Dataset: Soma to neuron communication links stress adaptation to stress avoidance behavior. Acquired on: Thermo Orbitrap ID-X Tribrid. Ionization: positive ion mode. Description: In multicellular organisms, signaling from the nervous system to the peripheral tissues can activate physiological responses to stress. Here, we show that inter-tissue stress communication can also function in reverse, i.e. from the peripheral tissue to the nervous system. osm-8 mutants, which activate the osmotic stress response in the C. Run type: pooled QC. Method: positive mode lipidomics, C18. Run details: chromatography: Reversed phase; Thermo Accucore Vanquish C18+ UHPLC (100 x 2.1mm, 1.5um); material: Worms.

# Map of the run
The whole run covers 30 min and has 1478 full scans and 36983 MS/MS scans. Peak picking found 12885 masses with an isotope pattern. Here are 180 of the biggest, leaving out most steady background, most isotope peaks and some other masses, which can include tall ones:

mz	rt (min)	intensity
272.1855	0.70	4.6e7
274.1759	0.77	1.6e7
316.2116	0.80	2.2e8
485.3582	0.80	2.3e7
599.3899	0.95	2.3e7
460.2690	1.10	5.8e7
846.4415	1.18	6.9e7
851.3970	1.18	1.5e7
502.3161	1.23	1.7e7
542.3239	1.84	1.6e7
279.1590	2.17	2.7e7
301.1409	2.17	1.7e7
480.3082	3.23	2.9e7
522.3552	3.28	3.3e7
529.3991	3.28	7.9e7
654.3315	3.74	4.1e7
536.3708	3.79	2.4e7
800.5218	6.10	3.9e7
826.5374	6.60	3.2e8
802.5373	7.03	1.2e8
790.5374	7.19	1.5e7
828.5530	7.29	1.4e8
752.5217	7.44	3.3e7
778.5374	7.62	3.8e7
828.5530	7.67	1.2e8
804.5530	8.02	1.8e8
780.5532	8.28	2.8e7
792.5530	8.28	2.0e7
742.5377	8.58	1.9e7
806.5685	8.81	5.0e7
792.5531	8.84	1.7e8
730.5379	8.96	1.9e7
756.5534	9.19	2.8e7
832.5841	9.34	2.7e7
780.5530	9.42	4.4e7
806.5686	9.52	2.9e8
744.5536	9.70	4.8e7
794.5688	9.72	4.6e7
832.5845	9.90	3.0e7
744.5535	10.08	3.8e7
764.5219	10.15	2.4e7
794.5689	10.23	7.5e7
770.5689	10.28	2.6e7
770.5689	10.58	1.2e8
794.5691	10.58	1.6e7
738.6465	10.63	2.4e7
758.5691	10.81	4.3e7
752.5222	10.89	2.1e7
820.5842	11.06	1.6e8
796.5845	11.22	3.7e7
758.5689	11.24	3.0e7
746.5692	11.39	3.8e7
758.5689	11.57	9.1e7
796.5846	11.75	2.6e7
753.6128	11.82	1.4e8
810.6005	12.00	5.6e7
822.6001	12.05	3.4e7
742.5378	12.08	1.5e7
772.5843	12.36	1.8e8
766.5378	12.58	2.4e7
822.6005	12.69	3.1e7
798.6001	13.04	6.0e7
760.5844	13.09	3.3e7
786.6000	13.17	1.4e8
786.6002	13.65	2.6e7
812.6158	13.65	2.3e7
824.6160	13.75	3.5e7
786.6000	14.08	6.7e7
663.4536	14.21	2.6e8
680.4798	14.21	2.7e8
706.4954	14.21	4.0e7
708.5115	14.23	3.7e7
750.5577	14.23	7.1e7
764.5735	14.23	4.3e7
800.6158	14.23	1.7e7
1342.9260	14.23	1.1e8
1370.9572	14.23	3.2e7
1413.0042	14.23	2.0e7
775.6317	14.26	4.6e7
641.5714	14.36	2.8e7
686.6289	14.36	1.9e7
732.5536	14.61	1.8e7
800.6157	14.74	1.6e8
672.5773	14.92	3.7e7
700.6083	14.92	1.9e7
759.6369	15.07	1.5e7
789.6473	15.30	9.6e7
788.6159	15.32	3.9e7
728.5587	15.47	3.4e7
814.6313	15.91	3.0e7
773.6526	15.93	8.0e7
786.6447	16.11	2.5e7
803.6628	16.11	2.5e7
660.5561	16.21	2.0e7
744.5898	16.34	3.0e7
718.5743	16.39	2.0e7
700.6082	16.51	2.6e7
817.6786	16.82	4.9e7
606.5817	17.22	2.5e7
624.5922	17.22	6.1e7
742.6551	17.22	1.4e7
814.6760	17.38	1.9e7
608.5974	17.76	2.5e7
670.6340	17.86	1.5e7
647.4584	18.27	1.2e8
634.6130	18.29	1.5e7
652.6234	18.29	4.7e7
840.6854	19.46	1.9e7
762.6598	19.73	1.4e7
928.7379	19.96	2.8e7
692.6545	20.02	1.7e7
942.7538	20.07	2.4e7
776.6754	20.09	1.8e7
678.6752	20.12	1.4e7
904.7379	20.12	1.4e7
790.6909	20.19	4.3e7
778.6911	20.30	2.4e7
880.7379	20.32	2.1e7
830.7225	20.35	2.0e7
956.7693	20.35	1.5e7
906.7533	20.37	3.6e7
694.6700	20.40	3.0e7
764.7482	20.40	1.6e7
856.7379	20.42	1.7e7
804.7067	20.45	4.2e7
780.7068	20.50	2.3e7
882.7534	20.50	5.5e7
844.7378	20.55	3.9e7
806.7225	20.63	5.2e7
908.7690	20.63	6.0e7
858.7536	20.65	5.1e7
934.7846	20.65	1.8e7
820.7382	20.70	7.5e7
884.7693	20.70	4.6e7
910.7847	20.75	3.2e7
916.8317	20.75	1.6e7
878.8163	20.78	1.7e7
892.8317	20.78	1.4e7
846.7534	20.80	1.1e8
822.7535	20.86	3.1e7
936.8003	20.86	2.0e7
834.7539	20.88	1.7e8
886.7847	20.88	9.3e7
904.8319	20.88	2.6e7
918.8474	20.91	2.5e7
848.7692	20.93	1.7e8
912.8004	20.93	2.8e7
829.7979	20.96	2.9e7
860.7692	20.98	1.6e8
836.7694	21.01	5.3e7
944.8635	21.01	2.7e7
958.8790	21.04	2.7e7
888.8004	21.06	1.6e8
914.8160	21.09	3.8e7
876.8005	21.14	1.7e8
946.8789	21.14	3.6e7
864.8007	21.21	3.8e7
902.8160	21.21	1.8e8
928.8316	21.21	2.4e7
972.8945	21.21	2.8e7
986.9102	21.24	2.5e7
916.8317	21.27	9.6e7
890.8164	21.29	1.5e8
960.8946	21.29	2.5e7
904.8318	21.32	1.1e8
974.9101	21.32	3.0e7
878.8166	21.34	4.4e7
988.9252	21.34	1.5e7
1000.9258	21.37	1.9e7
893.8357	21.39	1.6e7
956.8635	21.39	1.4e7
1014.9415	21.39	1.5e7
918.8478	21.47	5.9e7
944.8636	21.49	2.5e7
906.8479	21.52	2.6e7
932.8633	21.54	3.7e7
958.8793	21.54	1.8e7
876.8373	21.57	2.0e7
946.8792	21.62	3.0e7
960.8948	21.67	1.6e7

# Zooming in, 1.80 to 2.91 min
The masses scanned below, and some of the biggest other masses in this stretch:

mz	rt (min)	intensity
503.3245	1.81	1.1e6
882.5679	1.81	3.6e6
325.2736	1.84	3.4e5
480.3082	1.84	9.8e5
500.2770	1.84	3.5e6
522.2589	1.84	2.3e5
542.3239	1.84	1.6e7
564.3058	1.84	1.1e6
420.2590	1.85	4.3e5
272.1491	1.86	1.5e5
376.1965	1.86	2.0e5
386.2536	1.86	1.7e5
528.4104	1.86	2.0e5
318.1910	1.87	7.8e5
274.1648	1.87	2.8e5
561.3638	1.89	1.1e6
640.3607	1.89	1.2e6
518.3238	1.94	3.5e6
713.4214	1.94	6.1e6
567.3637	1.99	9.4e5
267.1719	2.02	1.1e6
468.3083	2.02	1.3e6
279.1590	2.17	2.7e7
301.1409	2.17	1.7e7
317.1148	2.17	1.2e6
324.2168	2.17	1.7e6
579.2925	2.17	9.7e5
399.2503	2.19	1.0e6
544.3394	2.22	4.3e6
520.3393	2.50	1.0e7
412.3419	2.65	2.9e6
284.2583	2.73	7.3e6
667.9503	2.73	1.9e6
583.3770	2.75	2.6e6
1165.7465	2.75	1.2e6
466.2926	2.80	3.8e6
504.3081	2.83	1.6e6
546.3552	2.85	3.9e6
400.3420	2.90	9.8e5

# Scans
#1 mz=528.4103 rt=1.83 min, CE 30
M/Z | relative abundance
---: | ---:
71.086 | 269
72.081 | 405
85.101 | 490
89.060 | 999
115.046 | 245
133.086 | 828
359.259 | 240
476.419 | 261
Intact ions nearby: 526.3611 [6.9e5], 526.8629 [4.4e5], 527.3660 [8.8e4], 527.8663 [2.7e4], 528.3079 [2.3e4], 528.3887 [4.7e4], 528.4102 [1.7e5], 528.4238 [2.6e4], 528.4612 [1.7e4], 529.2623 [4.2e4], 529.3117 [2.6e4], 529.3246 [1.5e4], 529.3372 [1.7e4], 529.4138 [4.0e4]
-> Composition C26H58NO9+; not identified further. Class: Organooxygen compounds.
Peak formulas, by exact mass: 133.086 C6H13O3+; 89.060 C4H9O2+; 85.101 C6H13+; 71.086 C5H11+

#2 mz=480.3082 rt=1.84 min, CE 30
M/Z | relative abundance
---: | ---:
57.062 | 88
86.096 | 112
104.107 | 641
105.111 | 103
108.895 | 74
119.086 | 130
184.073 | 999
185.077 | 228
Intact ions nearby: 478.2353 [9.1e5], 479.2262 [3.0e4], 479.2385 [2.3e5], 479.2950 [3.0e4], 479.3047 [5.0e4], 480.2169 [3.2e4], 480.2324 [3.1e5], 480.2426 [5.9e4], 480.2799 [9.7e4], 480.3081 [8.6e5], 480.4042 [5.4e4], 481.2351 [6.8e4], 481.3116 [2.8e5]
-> Fragments are those of a lysophosphatidylcholine. Mass fits LPC 15:1, C23H46NO7P, as [M+H]+. The chain is known only by its carbons and double bonds.
Peak formulas, by exact mass: 184.073 C5H15NO4P+; 119.086 C9H11+; 104.107 C5H14NO+; 86.096 C5H12N+

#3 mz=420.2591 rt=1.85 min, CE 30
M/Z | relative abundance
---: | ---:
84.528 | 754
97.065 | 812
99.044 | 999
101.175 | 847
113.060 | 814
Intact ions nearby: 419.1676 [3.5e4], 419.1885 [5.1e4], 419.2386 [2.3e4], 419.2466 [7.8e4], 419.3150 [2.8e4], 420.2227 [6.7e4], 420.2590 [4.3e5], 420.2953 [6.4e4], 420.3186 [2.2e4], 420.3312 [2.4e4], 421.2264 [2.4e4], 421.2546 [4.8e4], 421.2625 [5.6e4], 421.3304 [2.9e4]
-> Tentative composition C20H38NO8+.
Peak formulas, by exact mass: 113.060 C6H9O2+; 99.044 C5H7O2+; 97.065 C6H9O+

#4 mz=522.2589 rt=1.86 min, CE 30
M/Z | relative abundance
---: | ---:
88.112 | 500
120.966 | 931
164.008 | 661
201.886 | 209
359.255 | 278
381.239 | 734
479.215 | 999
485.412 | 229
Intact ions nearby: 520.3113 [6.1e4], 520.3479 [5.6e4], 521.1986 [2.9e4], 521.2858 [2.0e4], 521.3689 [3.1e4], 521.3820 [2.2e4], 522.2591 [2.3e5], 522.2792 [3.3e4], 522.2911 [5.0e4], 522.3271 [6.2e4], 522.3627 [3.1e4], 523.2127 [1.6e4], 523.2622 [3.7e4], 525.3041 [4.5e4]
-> A weak lead: LPE 20:5, C25H42NO7P, [M+Na]+.
Peak formulas, by exact mass: 479.215 C23H37NaO7P+ (C2H5N lost); 359.255 C21H36NaO3+; 164.008 C2H8NNaO4P+; 88.112 C5H14N+

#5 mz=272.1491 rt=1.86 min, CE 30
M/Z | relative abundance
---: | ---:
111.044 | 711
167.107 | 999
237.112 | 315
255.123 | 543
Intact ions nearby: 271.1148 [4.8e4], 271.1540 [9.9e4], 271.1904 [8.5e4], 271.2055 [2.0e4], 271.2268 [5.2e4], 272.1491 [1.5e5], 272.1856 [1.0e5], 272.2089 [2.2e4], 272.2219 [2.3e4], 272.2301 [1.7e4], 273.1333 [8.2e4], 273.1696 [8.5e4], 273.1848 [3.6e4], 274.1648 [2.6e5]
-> Ion C13H22NO5+, likely [M+NH4]+ of C13H18O5; structure open.
Peak formulas, by exact mass: 237.112 C13H17O4+ (H2O + NH3 lost); 167.107 C10H15O2+; 111.044 C6H7O2+

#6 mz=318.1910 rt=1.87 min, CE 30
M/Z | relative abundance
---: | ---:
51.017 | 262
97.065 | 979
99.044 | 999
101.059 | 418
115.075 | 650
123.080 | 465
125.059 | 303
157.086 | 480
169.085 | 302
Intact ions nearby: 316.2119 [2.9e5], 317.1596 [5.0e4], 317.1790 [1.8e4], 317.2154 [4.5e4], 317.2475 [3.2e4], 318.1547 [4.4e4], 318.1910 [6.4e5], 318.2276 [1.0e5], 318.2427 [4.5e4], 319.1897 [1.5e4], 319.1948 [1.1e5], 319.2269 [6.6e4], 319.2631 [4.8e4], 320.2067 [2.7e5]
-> Composition C15H28NO6+; not identified further.
Peak formulas, by exact mass: 169.085 C9H13O3+; 157.086 C8H13O3+; 125.059 C7H9O2+; 123.080 C8H11O+; 115.075 C6H11O2+; 101.059 C5H9O2+; 99.044 C5H7O2+; 97.065 C6H9O+

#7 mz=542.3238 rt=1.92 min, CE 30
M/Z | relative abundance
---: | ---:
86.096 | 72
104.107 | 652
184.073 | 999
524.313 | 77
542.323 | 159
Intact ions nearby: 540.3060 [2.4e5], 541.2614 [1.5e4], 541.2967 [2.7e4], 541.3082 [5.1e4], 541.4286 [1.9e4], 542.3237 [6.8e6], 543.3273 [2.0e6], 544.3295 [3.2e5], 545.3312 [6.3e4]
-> [M+H]+ of LPC 20:5, C28H48NO7P (rule-based lipid annotation). Double-bond position and branching are not determined.
Peak formulas, by exact mass: 542.323 C28H49NO7P+ (precursor); 524.313 C28H47NO6P+ (H2O lost); 184.073 C5H15NO4P+; 104.107 C5H14NO+; 86.096 C5H12N+

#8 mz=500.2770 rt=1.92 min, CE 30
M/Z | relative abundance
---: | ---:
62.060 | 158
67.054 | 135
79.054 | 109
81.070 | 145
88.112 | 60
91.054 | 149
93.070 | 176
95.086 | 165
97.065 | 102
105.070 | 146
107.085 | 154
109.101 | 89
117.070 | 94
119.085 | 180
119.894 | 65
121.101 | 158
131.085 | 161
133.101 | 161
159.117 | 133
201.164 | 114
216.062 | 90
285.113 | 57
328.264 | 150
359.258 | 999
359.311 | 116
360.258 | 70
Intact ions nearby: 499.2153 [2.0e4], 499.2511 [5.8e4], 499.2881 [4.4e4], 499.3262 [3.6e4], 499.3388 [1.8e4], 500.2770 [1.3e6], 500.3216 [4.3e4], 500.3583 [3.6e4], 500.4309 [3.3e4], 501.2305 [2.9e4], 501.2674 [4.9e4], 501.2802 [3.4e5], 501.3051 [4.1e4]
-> Appears at about the same time as scan 4, and together they fit one molecule, C25H42NO7P, as [M+Na]+ there and [M+H]+ here. Lipid: LPE 20:5 (C25H42NO7P, [M+H]+). The chain is known only by its carbons and double bonds.
Peak formulas, by exact mass: 359.258 C23H35O3+; 328.264 C22H34NO+; 216.062 C5H15NO6P+; 201.164 C15H21+; 159.117 C12H15+; 133.101 C10H13+; 131.085 C10H11+; 121.101 C9H13+; 119.085 C9H11+; 117.070 C9H9+; 109.101 C8H13+; 107.085 C8H11+; 105.070 C8H9+; 97.065 C6H9O+; 95.086 C7H11+; 93.070 C7H9+; 91.054 C7H7+; 88.112 C5H14N+; 81.070 C6H9+; 79.054 C6H7+; 67.054 C5H7+; 62.060 C2H8NO+

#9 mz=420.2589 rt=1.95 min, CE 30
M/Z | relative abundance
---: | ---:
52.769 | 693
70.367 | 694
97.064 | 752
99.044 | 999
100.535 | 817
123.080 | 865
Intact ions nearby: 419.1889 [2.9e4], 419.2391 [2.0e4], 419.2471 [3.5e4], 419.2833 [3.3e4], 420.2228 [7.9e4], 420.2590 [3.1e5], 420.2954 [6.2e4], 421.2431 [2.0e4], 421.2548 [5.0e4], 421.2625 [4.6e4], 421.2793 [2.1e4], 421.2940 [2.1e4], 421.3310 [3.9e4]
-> Tentative composition C20H38NO8+.
Peak formulas, by exact mass: 123.080 C8H11O+; 99.044 C5H7O2+; 97.064 C6H9O+

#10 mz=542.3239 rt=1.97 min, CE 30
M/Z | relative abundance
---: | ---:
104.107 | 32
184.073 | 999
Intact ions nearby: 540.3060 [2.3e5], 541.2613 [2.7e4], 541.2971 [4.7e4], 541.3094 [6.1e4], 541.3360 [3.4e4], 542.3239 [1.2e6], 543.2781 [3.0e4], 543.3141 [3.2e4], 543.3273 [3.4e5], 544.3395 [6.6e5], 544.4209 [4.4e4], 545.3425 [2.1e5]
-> [M+H]+ of LPC 20:5, C28H48NO7P (rule-based lipid annotation). The chain is known only by its carbons and double bonds.
Peak formulas, by exact mass: 184.073 C5H15NO4P+

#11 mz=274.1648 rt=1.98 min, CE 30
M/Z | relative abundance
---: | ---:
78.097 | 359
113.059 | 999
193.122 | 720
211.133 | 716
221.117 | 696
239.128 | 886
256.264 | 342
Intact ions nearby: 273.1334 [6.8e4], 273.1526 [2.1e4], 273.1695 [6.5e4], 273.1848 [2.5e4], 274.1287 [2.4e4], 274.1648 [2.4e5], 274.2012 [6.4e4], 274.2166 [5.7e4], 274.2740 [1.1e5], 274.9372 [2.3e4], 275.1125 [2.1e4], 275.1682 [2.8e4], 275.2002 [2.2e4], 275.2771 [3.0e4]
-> Ion C13H24NO5+, likely [M+NH4]+ of C13H20O5; structure open.
Peak formulas, by exact mass: 221.117 C13H17O3+ (2 H2O + NH3 lost); 211.133 C12H19O3+ (CH5NO2 lost); 193.122 C12H17O2+; 113.059 C6H9O2+

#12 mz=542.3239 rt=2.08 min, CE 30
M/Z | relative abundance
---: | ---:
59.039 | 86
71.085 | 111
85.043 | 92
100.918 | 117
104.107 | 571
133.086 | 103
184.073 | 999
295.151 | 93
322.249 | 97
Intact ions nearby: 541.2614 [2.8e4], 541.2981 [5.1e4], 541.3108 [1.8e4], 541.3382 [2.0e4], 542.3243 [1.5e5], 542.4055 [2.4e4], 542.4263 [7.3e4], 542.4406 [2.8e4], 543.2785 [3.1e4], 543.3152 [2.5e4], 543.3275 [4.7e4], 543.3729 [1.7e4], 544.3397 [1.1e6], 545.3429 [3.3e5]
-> Fragments are those of a lysophosphatidylcholine. Mass fits LPC 20:5, C28H48NO7P, as [M+H]+. The chain is known only by its carbons and double bonds.
Peak formulas, by exact mass: 322.249 C16H37NO3P+; 184.073 C5H15NO4P+; 104.107 C5H14NO+; 71.085 C5H11+

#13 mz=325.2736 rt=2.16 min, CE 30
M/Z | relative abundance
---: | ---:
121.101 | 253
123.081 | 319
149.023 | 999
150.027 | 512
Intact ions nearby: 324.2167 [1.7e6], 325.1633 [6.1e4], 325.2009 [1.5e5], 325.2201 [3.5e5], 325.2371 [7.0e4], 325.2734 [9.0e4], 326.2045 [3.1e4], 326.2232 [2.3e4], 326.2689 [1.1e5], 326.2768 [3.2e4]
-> Tentative composition C20H37O3+. This scan alone may not settle the call. The spectrum may be mixed.

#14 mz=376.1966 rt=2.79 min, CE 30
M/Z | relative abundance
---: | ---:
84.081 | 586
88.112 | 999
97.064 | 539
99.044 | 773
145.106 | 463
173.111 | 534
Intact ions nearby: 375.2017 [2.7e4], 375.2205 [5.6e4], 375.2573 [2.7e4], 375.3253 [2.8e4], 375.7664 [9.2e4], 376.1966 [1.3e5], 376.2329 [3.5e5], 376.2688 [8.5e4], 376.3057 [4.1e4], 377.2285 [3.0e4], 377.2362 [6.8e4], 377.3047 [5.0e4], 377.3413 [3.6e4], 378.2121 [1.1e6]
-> Tentative composition C17H30NO8+. This scan alone may not settle the call. The spectrum may be mixed.
Peak formulas, by exact mass: 99.044 C5H7O2+; 97.064 C6H9O+

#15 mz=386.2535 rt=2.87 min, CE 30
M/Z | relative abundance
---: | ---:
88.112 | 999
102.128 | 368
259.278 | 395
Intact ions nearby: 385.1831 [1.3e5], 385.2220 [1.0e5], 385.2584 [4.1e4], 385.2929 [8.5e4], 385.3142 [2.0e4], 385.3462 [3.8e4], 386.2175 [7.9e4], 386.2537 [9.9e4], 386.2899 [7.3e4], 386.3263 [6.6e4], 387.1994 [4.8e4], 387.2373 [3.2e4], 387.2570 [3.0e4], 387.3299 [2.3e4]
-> Tentative composition C20H36NO6+. This scan alone may not settle the call. The spectrum may be mixed.
Peak formulas, by exact mass: 102.128 C6H16N+; 88.112 C5H14N+

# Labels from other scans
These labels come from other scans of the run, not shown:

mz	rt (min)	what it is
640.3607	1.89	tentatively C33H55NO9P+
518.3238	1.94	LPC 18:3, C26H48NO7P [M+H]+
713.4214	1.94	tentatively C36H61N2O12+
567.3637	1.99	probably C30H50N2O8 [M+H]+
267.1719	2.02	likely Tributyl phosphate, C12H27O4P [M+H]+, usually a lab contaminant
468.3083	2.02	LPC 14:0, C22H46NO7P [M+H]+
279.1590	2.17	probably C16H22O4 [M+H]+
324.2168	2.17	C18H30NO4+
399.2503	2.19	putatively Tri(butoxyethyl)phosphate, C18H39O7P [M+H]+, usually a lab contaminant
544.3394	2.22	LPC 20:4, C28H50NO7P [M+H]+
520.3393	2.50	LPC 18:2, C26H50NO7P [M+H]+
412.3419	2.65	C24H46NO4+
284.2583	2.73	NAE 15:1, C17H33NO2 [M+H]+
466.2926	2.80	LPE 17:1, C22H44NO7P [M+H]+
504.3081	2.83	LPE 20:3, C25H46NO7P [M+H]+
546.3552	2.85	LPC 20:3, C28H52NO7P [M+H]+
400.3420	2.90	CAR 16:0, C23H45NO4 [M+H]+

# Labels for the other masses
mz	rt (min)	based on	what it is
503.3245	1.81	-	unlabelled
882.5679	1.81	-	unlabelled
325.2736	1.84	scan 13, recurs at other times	tentatively C20H37O3+ (the spectrum may be mixed) (perhaps background, or a peak's tail)
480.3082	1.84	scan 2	LPC 15:1, C23H46NO7P [M+H]+
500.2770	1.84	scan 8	LPE 20:5, C25H42NO7P [M+H]+
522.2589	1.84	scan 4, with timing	probably [M+Na]+ of the molecule that gives 500.2770 (LPE 20:5)
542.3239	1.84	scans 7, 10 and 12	LPC 20:5, C28H48NO7P [M+H]+
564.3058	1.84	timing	probably [M+Na]+ of the molecule that gives 542.3239 (LPC 20:5)
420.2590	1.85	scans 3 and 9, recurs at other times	tentatively C20H38NO8+ (perhaps background, or a peak's tail)
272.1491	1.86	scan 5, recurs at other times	probably C13H18O5 [M+NH4]+ (perhaps background, or a peak's tail)
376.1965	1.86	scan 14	tentatively C17H30NO8+ (the spectrum may be mixed)
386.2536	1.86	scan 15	tentatively C20H36NO6+ (the spectrum may be mixed)
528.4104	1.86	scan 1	C26H58NO9+
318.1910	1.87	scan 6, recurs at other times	C15H28NO6+ (perhaps background, or a peak's tail)
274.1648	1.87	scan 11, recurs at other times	probably C13H20O5 [M+NH4]+ (perhaps background, or a peak's tail)
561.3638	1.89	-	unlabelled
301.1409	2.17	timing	probably [M+Na]+ of the molecule that gives 279.1590 (C16H22O4)
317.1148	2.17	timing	probably [M+K]+ of the molecule that gives 279.1590 (C16H22O4)
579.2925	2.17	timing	probably [2M+Na]+ of the molecule that gives 279.1590 (C16H22O4)
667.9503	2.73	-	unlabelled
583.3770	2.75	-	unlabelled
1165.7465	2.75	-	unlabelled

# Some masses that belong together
- At 1.84 min, 2 masses probably come from one molecule, LPC 20:5 (C28H48NO7P): 542.3239 [M+H]+ and 564.3058 [M+Na]+.
- At 1.84 min, 2 masses probably come from one molecule, LPE 20:5 (C25H42NO7P): 500.2770 [M+H]+ and 522.2589 [M+Na]+.
- At 2.17 min, 4 masses probably come from one molecule, C16H22O4: 279.1590 [M+H]+, 301.1409 [M+Na]+, 317.1148 [M+K]+ and 579.2925 [2M+Na]+.